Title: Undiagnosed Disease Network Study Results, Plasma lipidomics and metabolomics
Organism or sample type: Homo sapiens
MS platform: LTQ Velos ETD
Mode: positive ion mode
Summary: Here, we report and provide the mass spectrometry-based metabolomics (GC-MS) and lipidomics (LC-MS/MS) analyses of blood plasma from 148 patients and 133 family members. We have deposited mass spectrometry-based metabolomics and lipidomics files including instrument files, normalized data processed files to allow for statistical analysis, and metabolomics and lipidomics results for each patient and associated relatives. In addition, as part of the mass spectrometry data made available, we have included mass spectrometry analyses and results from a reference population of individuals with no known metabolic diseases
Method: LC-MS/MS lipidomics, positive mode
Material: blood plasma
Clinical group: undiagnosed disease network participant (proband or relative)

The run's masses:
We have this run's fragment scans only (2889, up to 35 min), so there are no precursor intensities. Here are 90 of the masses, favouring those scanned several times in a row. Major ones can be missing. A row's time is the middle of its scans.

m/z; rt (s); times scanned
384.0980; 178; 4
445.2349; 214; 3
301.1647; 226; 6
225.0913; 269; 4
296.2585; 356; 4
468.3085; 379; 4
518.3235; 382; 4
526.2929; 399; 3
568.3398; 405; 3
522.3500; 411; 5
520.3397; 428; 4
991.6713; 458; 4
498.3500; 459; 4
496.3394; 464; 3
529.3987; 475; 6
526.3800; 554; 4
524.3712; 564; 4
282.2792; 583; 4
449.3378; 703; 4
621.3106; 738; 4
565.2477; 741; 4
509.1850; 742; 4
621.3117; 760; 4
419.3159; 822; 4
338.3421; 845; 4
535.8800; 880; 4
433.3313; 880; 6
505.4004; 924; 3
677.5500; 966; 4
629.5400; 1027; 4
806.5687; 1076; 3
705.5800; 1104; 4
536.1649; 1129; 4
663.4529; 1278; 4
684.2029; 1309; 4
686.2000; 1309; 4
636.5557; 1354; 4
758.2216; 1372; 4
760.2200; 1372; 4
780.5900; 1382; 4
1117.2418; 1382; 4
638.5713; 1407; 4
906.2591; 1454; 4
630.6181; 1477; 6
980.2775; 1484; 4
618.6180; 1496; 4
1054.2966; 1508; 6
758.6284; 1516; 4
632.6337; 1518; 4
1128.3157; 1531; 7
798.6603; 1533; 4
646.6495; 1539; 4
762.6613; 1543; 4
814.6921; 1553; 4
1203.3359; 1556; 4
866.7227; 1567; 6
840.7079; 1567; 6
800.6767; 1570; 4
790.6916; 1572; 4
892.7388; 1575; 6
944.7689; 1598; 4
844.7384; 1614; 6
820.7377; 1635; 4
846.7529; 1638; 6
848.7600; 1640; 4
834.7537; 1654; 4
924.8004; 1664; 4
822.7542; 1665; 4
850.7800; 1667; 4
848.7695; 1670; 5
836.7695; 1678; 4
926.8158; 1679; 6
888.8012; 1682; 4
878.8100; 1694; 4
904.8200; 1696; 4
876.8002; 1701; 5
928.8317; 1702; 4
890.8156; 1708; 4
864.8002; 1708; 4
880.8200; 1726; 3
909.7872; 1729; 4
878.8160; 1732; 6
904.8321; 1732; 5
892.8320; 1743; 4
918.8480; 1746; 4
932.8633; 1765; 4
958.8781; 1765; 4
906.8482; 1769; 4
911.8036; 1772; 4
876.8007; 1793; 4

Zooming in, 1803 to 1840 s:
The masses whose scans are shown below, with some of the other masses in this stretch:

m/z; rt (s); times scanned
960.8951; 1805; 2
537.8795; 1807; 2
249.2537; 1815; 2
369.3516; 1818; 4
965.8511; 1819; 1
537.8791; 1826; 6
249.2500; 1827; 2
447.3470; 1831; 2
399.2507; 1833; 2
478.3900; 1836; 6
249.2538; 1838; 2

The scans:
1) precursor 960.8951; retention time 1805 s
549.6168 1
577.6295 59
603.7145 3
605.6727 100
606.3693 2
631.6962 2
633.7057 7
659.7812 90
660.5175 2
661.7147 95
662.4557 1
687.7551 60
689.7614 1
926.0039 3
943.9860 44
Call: Ion formula probably C61H118NO6+.

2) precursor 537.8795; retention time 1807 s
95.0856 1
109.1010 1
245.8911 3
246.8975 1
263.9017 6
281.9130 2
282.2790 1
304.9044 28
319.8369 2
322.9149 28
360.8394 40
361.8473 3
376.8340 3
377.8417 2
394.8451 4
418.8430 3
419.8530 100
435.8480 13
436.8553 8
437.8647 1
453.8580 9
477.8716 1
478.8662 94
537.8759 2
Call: Reads as inorganic or metal-containing ion.

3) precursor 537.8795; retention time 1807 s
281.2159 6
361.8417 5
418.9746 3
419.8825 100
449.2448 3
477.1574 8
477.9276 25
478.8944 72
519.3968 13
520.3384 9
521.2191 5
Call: Reads as inorganic or metal-containing ion. This scan alone may not settle the call.

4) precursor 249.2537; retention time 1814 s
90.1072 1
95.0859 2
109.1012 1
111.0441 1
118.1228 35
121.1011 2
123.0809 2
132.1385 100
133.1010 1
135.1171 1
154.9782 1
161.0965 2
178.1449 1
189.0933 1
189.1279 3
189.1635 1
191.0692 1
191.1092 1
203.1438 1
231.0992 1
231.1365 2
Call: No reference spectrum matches. No formula scored well. By mass alone: 132.1385 C7H18NO+, 118.1228 C6H16NO+.

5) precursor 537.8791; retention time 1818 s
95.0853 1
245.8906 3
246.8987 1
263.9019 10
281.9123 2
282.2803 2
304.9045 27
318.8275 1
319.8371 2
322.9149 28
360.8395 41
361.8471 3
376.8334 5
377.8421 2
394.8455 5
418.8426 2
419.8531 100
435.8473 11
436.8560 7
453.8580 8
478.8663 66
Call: Reads as inorganic or metal-containing ion.

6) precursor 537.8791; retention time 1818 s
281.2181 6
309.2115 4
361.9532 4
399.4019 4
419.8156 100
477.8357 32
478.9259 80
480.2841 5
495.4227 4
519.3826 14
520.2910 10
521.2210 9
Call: Reads as inorganic or metal-containing ion. This scan alone may not settle the call.

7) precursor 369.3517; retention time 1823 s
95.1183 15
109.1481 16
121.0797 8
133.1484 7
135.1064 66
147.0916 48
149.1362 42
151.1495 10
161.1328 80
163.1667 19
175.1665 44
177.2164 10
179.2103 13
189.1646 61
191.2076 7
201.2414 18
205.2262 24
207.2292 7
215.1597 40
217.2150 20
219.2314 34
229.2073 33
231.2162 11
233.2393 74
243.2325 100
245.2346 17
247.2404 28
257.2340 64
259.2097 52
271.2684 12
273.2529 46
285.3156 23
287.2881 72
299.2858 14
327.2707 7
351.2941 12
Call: Ion formula probably C27H45+. This scan alone may not settle the call. Some main peaks are unassigned, so the spectrum may be mixed.

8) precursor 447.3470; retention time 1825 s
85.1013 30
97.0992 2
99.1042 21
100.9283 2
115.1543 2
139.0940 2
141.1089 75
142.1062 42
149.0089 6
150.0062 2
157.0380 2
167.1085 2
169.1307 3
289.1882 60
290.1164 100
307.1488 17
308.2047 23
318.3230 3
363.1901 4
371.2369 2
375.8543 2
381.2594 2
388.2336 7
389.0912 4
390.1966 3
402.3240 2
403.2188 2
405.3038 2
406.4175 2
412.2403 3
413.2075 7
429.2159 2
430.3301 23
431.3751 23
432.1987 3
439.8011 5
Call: Ion formula probably C28H47O4+. This scan alone may not settle the call. Some main peaks are unassigned, so the spectrum may be mixed.

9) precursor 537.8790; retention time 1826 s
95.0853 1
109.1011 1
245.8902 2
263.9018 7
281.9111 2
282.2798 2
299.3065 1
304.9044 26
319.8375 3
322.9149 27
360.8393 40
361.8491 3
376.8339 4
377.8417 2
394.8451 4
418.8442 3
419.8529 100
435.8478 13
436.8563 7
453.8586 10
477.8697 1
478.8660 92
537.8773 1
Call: Reads as inorganic or metal-containing ion.

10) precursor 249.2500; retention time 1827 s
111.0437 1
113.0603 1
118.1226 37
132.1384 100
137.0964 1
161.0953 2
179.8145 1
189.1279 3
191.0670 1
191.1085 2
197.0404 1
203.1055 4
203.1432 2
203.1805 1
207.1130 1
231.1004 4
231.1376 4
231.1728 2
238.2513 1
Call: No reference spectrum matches. No formula scored well.

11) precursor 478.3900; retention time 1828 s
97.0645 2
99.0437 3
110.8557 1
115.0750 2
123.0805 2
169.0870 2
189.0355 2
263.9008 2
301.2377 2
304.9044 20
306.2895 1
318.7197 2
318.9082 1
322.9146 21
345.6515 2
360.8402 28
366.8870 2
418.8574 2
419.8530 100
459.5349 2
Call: Ion formula probably C29H52NO4+. This scan alone may not settle the call. Some main peaks are unassigned, so the spectrum may be mixed.

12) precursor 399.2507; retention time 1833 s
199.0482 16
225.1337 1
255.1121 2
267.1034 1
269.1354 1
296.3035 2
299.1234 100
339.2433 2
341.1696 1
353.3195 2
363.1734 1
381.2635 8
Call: Composition C18H40O7P+; not identified further. This scan alone may not settle the call.

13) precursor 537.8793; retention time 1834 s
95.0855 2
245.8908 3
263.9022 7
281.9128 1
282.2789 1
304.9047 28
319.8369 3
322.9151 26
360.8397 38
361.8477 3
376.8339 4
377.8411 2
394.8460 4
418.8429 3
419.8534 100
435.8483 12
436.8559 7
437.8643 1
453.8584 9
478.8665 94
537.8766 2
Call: Reads as inorganic or metal-containing ion.

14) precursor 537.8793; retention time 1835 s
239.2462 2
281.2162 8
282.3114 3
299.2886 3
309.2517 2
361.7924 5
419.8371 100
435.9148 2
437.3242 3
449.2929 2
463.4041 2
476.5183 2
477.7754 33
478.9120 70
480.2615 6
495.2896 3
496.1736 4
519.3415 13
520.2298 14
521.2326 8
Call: Reads as inorganic or metal-containing ion. This scan alone may not settle the call.

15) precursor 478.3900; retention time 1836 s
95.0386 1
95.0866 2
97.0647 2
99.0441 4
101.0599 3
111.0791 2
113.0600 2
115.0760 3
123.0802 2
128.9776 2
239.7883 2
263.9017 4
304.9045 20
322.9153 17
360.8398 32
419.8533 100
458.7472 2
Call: Ion formula probably C29H52NO4+. This scan alone may not settle the call. Some main peaks are unassigned, so the spectrum may be mixed.

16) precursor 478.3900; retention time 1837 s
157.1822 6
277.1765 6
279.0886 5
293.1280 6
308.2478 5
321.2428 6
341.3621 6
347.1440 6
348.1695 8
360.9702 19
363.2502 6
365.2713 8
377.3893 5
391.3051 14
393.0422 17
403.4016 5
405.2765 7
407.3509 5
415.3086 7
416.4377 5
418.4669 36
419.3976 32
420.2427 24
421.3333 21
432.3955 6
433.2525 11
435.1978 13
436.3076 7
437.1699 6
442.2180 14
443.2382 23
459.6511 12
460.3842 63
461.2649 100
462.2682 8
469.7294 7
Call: Ion formula probably C29H52NO4+. This scan alone may not settle the call.

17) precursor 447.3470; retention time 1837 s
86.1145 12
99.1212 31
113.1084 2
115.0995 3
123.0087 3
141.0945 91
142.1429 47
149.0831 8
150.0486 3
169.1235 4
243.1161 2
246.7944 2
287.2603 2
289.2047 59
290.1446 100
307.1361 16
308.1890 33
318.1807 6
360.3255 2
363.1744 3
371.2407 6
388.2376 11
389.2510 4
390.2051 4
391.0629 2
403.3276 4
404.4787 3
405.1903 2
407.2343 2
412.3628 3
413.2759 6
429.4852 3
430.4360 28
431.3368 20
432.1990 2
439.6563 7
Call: Ion formula probably C28H47O4+. This scan alone may not settle the call. Some main peaks are unassigned, so the spectrum may be mixed.

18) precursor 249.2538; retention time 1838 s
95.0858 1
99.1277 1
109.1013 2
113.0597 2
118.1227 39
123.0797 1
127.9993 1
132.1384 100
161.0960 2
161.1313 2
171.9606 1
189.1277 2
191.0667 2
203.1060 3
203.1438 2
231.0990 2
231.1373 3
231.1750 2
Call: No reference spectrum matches. No formula scored well. By mass alone: 132.1384 C7H18NO+, 118.1227 C6H16NO+.

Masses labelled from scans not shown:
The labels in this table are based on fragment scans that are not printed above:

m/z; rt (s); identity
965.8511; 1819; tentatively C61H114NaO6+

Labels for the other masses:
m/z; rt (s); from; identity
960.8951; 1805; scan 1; tentatively C61H118NO6+
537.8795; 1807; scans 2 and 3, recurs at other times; probably an inorganic or metal-containing ion (perhaps background, or a peak's tail)
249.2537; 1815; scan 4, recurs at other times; unlabelled (perhaps background, or a peak's tail)
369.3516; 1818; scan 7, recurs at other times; tentatively C27H45+ (the spectrum may be mixed) (perhaps background, or a peak's tail)
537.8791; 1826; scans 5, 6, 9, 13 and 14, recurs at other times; probably an inorganic or metal-containing ion (perhaps background, or a peak's tail)
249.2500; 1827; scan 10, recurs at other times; unlabelled (perhaps background, or a peak's tail)
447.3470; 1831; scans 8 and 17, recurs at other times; tentatively C28H47O4+ (the spectrum may be mixed) (perhaps background, or a peak's tail)
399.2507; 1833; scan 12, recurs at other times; probably C18H40O7P+ (perhaps background, or a peak's tail)
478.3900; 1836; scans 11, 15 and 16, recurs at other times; tentatively C29H52NO4+ (the spectrum may be mixed) (perhaps background, or a peak's tail)
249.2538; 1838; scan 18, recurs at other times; unlabelled (perhaps background, or a peak's tail)